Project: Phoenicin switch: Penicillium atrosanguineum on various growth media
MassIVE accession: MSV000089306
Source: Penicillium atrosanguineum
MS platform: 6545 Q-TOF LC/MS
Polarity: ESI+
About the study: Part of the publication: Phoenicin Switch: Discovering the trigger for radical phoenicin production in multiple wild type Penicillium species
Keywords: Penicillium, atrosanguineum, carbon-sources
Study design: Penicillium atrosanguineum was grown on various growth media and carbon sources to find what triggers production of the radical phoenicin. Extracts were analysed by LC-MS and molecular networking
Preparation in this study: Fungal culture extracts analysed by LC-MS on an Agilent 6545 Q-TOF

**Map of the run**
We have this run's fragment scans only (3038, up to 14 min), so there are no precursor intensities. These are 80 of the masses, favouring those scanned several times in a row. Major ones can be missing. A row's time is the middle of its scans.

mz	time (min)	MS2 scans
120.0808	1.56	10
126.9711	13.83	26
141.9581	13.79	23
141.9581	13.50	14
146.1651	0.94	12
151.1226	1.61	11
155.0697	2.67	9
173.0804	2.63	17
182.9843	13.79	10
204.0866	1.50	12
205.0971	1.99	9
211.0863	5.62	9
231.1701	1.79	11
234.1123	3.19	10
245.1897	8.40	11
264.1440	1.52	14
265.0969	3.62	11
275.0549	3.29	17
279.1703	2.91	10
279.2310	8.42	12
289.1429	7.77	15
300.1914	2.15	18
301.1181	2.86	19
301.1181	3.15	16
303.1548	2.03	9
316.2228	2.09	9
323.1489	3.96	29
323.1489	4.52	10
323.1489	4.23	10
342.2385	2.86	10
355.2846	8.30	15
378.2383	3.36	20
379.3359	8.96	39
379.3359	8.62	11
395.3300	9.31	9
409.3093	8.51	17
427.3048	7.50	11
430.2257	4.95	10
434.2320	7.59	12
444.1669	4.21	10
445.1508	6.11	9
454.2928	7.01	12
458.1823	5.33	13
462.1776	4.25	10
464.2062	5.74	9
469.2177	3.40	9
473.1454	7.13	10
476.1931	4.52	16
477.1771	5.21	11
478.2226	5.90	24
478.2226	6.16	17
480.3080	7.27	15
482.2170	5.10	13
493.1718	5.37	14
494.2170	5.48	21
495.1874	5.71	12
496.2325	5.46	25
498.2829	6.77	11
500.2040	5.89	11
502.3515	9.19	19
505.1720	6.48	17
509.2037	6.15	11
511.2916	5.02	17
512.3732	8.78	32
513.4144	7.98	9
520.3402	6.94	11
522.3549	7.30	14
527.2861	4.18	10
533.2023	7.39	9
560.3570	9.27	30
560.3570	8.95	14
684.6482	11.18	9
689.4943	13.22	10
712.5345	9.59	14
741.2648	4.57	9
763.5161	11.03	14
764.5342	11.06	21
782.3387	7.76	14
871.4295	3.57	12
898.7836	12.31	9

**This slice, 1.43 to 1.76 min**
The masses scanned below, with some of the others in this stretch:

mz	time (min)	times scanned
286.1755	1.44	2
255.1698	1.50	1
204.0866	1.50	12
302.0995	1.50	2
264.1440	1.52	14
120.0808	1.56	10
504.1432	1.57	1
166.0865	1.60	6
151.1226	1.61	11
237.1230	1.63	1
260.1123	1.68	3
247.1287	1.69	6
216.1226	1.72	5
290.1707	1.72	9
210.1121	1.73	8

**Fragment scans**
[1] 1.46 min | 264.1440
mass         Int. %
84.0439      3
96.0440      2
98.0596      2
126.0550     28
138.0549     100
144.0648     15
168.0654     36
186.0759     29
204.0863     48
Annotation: Ion C11H22NO6+, likely [M+H]+ of C11H21NO6; structure open. Confidence 0.99. Likely class: Organooxygen compounds.
Possible structures for C11H21NO6 [M+H]+ (probability):
- CC(=O)NC1C(OC(C)C)OC(CO)C(O)C1O: 0.35
- CCCOC1OC(CO)C(O)C(O)C1NC(C)=O: 0.15
- CCCOC1C(O)C(CO)OC(O)C1NC(C)=O: 0.04
- not listed: 0.46
Fragment ions:
- 126.0550 C6H8NO2+
- 138.0549 C7H8NO2+
- 144.0648 C6H10NO3+ loss of C5H12O3
- 168.0654 C8H10NO3+
- 186.0759 C8H12NO4+
- 204.0863 C8H14NO5+ loss of C3H8O

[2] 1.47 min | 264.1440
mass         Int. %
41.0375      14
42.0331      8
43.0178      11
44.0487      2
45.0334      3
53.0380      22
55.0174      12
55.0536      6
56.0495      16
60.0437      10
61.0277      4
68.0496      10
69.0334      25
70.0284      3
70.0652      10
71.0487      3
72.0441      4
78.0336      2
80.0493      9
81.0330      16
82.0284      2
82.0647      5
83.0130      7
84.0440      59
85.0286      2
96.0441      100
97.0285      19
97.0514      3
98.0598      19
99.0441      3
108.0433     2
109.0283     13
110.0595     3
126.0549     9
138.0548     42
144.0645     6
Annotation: Ion C11H22NO6+, likely [M+H]+ of C11H21NO6; structure open. Confidence 0.99. Likely class: Organooxygen compounds.
Possible structures for C11H21NO6 [M+H]+ (probability):
- CC(=O)NC1C(OC(C)C)OC(CO)C(O)C1O: 0.11
- CCCOC1OC(CO)C(O)C(O)C1NC(C)=O: 0.07
- CC(=O)NC1C(O)OC(CO)C(O)C1OC(C)C: 0.04
- not listed: 0.78
Fragment ions:
- 42.0331 C2H4N+
- 43.0178 C2H3O+
- 53.0380 C4H5+
- 55.0174 C3H3O+
- 55.0536 C4H7+
- 56.0495 C3H6N+
- 60.0437 C2H6NO+
- 68.0496 C4H6N+ loss of C7H16O6
- 69.0334 C4H5O+ loss of C7H17NO5
- 70.0652 C4H8N+ loss of C7H14O6
- 72.0441 C3H6NO+ loss of C8H16O5
- 80.0493 C5H6N+
- 81.0330 C5H5O+
- 82.0647 C5H8N+ loss of C6H14O6
- 83.0130 C4H3O2+
- 84.0440 C4H6NO+ loss of C7H16O5
- 96.0441 C5H6NO+
- 97.0285 C5H5O2+
- 98.0598 C5H8NO+ loss of C6H14O5
- 109.0283 C6H5O2+
- 126.0549 C6H8NO2+
- 138.0548 C7H8NO2+
- 144.0645 C6H10NO3+ loss of C5H12O3

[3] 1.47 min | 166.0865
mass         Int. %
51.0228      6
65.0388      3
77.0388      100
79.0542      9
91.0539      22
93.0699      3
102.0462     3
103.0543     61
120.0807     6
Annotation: C9H11NO2, seen as [M+H]+. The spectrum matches Phenylalanine, NC(Cc1ccccc1)C(=O)O (MSI level 2). Compound class: Organic acids and derivatives > Carboxylic acids and derivatives.
Fragment ions:
- 51.0228 C4H3+ loss of C5H9NO2
- 65.0388 C5H5+ loss of C4H7NO2
- 77.0388 C6H5+ phenyl
- 79.0542 C6H7+ from *c1ccccc1
- 91.0539 C7H7+ benzyl/tropylium
- 93.0699 C7H9+ from *Cc1ccccc1
- 103.0543 C8H7+ loss of CH5NO2
- 120.0807 C8H10N+ phenylalanine immonium

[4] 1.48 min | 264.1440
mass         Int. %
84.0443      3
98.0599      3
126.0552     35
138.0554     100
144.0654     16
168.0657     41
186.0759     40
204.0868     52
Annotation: Ion C11H22NO6+, likely [M+H]+ of C11H21NO6; structure open. Confidence 0.99. Likely class: Organooxygen compounds.
Possible structures for C11H21NO6 [M+H]+ (probability):
- CC(=O)NC1C(OC(C)C)OC(CO)C(O)C1O: 0.35
- CCCOC1OC(CO)C(O)C(O)C1NC(C)=O: 0.15
- CCCOC1C(O)C(CO)OC(O)C1NC(C)=O: 0.04
- not listed: 0.46
Fragment ions:
- 126.0552 C6H8NO2+
- 138.0554 C7H8NO2+
- 144.0654 C6H10NO3+ loss of C5H12O3
- 168.0657 C8H10NO3+
- 186.0759 C8H12NO4+
- 204.0868 C8H14NO5+ loss of C3H8O

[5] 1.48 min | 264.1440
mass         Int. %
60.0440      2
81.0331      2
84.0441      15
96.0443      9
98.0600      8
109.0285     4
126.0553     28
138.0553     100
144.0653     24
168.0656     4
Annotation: Composition C11H22NO6+; not identified further. Confidence 1.00. Likely class: Organooxygen compounds.
Fragment ions:
- 84.0441 C4H6NO+ loss of C7H16O5
- 96.0443 C5H6NO+
- 98.0600 C5H8NO+ loss of C6H14O5
- 109.0285 C6H5O2+
- 126.0553 C6H8NO2+
- 138.0553 C7H8NO2+
- 144.0653 C6H10NO3+ loss of C5H12O3

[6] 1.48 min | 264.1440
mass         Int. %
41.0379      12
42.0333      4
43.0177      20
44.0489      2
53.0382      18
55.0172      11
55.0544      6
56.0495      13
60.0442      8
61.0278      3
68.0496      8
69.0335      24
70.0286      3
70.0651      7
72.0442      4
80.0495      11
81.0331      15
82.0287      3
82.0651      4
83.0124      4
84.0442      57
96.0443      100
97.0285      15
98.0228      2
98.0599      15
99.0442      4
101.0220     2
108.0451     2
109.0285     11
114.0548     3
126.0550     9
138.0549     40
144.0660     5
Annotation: Ion C11H22NO6+, likely [M+H]+ of C11H21NO6; structure open. Confidence 0.99. Likely class: Organooxygen compounds.
Possible structures for C11H21NO6 [M+H]+ (probability):
- CC(=O)NC1C(OC(C)C)OC(CO)C(O)C1O: 0.11
- CCCOC1OC(CO)C(O)C(O)C1NC(C)=O: 0.07
- CC(=O)NC1C(O)OC(CO)C(O)C1OC(C)C: 0.04
- not listed: 0.78
Fragment ions:
- 41.0379 C3H5+
- 42.0333 C2H4N+
- 43.0177 C2H3O+
- 53.0382 C4H5+
- 55.0172 C3H3O+
- 55.0544 C4H7+
- 56.0495 C3H6N+
- 60.0442 C2H6NO+
- 68.0496 C4H6N+ loss of C7H16O6
- 69.0335 C4H5O+ loss of C7H17NO5
- 70.0651 C4H8N+ loss of C7H14O6
- 72.0442 C3H6NO+ loss of C8H16O5
- 80.0495 C5H6N+
- 81.0331 C5H5O+
- 82.0651 C5H8N+ loss of C6H14O6
- 83.0124 C4H3O2+
- 84.0442 C4H6NO+ loss of C7H16O5
- 96.0443 C5H6NO+
- 97.0285 C5H5O2+
- 98.0599 C5H8NO+ loss of C6H14O5
- 109.0285 C6H5O2+
- 126.0550 C6H8NO2+
- 138.0549 C7H8NO2+
- 144.0660 C6H10NO3+ loss of C5H12O3

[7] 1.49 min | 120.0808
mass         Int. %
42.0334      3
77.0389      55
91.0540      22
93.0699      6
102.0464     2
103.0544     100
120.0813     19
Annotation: Composition C8H10N+; not identified further. Confidence 1.00.
Fragment ions:
- 77.0389 C6H5+ loss of C2H5N
- 91.0540 C7H7+ loss of CH3N
- 93.0699 C7H9+ loss of HCN
- 103.0544 C8H7+ loss of NH3
- 120.0813 precursor

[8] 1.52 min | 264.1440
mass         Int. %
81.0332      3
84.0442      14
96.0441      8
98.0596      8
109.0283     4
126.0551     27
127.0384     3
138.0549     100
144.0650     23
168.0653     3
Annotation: Ion C11H22NO6+, likely [M+H]+ of C11H21NO6; structure open. Confidence 0.99. Likely class: Organooxygen compounds.
Possible structures for C11H21NO6 [M+H]+ (probability):
- CC(=O)NC1C(OC(C)C)OC(CO)C(O)C1O: 0.25
- CCCOC1OC(CO)C(O)C(O)C1NC(C)=O: 0.12
- not listed: 0.63
Fragment ions:
- 84.0442 C4H6NO+ loss of C7H16O5
- 96.0441 C5H6NO+
- 98.0596 C5H8NO+ loss of C6H14O5
- 109.0283 C6H5O2+
- 126.0551 C6H8NO2+
- 138.0549 C7H8NO2+
- 144.0650 C6H10NO3+ loss of C5H12O3

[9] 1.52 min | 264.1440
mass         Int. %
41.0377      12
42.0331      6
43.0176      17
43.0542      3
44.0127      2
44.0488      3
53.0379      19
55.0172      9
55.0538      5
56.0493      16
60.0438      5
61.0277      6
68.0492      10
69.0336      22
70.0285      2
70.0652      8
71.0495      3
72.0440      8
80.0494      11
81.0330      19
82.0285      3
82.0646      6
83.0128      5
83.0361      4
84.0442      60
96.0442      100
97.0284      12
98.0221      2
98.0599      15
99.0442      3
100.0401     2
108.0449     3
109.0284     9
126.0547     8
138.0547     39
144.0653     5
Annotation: Ion C11H22NO6+, likely [M+H]+ of C11H21NO6; structure open. Confidence 0.99. Likely class: Organooxygen compounds.
Possible structures for C11H21NO6 [M+H]+ (probability):
- CC(=O)NC1C(OC(C)C)OC(CO)C(O)C1O: 0.11
- CCCOC1OC(CO)C(O)C(O)C1NC(C)=O: 0.07
- CC(=O)NC1C(O)OC(CO)C(O)C1OC(C)C: 0.04
- not listed: 0.78
Fragment ions:
- 41.0377 C3H5+
- 42.0331 C2H4N+
- 43.0176 C2H3O+
- 53.0379 C4H5+
- 55.0172 C3H3O+
- 55.0538 C4H7+
- 56.0493 C3H6N+
- 60.0438 C2H6NO+
- 61.0277 C2H5O2+
- 68.0492 C4H6N+ loss of C7H16O6
- 69.0336 C4H5O+ loss of C7H17NO5
- 70.0652 C4H8N+ loss of C7H14O6
- 72.0440 C3H6NO+ loss of C8H16O5
- 80.0494 C5H6N+
- 81.0330 C5H5O+
- 82.0646 C5H8N+ loss of C6H14O6
- 83.0128 C4H3O2+
- 84.0442 C4H6NO+ loss of C7H16O5
- 96.0442 C5H6NO+
- 97.0284 C5H5O2+
- 98.0599 C5H8NO+ loss of C6H14O5
- 109.0284 C6H5O2+
- 126.0547 C6H8NO2+
- 138.0547 C7H8NO2+
- 144.0653 C6H10NO3+ loss of C5H12O3

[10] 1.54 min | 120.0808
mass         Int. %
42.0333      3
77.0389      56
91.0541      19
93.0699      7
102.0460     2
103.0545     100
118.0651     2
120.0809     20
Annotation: Composition C8H10N+; not identified further. Confidence 1.00.
Fragment ions:
- 77.0389 C6H5+ loss of C2H5N
- 91.0541 C7H7+ loss of CH3N
- 93.0699 C7H9+ loss of HCN
- 103.0545 C8H7+ loss of NH3
- 120.0809 precursor

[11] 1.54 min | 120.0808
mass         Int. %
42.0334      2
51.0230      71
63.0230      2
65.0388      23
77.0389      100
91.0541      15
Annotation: Composition C8H10N+; not identified further. Confidence 1.00. Likely class: Benzene and substituted derivatives.
Fragment ions:
- 51.0230 C4H3+ loss of C4H7N
- 65.0388 C5H5+ loss of C3H5N
- 77.0389 C6H5+ loss of C2H5N
- 91.0541 C7H7+ loss of CH3N

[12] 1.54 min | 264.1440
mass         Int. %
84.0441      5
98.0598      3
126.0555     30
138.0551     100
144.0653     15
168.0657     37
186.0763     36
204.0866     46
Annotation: Ion C11H22NO6+, likely [M+H]+ of C11H21NO6; structure open. Confidence 0.99. Likely class: Organooxygen compounds.
Possible structures for C11H21NO6 [M+H]+ (probability):
- CC(=O)NC1C(OC(C)C)OC(CO)C(O)C1O: 0.35
- CCCOC1OC(CO)C(O)C(O)C1NC(C)=O: 0.15
- CCCOC1C(O)C(CO)OC(O)C1NC(C)=O: 0.04
- not listed: 0.46
Fragment ions:
- 84.0441 C4H6NO+ loss of C7H16O5
- 126.0555 C6H8NO2+
- 138.0551 C7H8NO2+
- 144.0653 C6H10NO3+ loss of C5H12O3
- 168.0657 C8H10NO3+
- 186.0763 C8H12NO4+
- 204.0866 C8H14NO5+ loss of C3H8O

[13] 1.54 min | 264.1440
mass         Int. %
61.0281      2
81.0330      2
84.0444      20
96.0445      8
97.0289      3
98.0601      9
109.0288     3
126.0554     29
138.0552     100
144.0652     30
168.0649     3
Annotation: Composition C11H22NO6+; not identified further. Confidence 1.00. Likely class: Organooxygen compounds.
Fragment ions:
- 84.0444 C4H6NO+ loss of C7H16O5
- 96.0445 C5H6NO+
- 98.0601 C5H8NO+ loss of C6H14O5
- 126.0554 C6H8NO2+
- 138.0552 C7H8NO2+
- 144.0652 C6H10NO3+ loss of C5H12O3

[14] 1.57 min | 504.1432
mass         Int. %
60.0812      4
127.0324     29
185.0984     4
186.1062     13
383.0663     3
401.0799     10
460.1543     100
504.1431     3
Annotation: Formula candidates: C23H26N3O8S+ 0.52. If right, neutral C23H25N3O8S, [M+H]+. If C23H26N3O8S+: peaks explained: 460.1543 C22H26N3O6S+, 401.0799 C19H17N2O6S+, 186.1062 C8H16N3S+, 185.0984 C10H17OS+, 127.0324 C5H7N2S+. Precursor loses CO2 to 460.1543.

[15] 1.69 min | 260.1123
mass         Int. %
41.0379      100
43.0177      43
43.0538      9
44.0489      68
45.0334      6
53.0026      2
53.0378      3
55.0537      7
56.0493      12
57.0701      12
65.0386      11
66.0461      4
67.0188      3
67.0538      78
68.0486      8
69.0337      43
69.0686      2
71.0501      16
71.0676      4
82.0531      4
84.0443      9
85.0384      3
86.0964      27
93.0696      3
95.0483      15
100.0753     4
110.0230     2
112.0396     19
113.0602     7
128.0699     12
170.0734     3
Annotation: Best ion formula, uncertain: C11H18NO6+. Confidence 0.66.
Fragment ions:
- 41.0379 C3H5+
- 43.0177 C2H3O+
- 43.0538 C3H7+
- 44.0489 C2H6N+
- 45.0334 C2H5O+
- 55.0537 C4H7+
- 56.0493 C3H6N+
- 57.0701 C4H9+
- 65.0386 C5H5+ loss of C6H13NO6
- 67.0538 C5H7+ loss of C6H11NO6
- 68.0486 C4H6N+ loss of C7H12O6
- 69.0337 C4H5O+ loss of C7H13NO5
- 84.0443 C4H6NO+ loss of C7H12O5
- 86.0964 C5H12N+ loss of C6H6O6
- 95.0483 C6H7O+ loss of C5H11NO5
- 112.0396 C5H6NO2+ loss of C6H12O4
- 113.0602 C6H9O2+ loss of C5H9NO4
- 128.0699 C6H10NO2+ loss of C5H8O4

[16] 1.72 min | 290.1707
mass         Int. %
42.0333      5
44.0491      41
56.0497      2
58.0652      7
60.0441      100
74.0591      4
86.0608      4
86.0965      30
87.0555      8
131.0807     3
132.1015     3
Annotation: Ion C12H24N3O5+, likely [M+H]+ of C12H23N3O5; structure open. Confidence 1.00.
Possible structures for C12H23N3O5 [M+H]+ (probability):
- Ser-Ala-Leu, CC(C)CC(NC(=O)C(C)NC(=O)C(N)CO)C(=O)O: 0.18
- not listed: 0.82
Fragment ions:
- 42.0333 C2H4N+
- 44.0491 C2H6N+
- 58.0652 C3H8N+
- 60.0441 C2H6NO+
- 86.0608 C4H8NO+
- 86.0965 C5H12N+
- 87.0555 C3H7N2O+

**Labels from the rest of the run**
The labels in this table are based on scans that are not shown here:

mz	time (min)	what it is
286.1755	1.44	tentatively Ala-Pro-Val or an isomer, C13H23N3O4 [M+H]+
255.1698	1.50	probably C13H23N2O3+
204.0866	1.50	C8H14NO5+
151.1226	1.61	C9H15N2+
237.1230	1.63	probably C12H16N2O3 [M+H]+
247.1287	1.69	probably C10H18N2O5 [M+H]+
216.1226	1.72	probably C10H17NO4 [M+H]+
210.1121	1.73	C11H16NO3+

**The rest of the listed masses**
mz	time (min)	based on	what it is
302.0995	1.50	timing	probably [M+K]+ of the molecule that gives 264.1440 (C11H21NO6)
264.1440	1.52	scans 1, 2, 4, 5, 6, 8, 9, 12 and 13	probably C11H21NO6 [M+H]+
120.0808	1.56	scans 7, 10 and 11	C8H10N+
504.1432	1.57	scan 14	not assigned
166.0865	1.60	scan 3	putatively Phenylalanine, C9H11NO2 [M+H]+
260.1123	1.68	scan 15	tentatively C11H18NO6+
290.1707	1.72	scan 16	probably C12H23N3O5 [M+H]+

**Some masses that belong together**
- At 1.52 min, 2 masses probably come from one molecule, C11H21NO6: 264.1440 [M+H]+ and 302.0995 [M+K]+.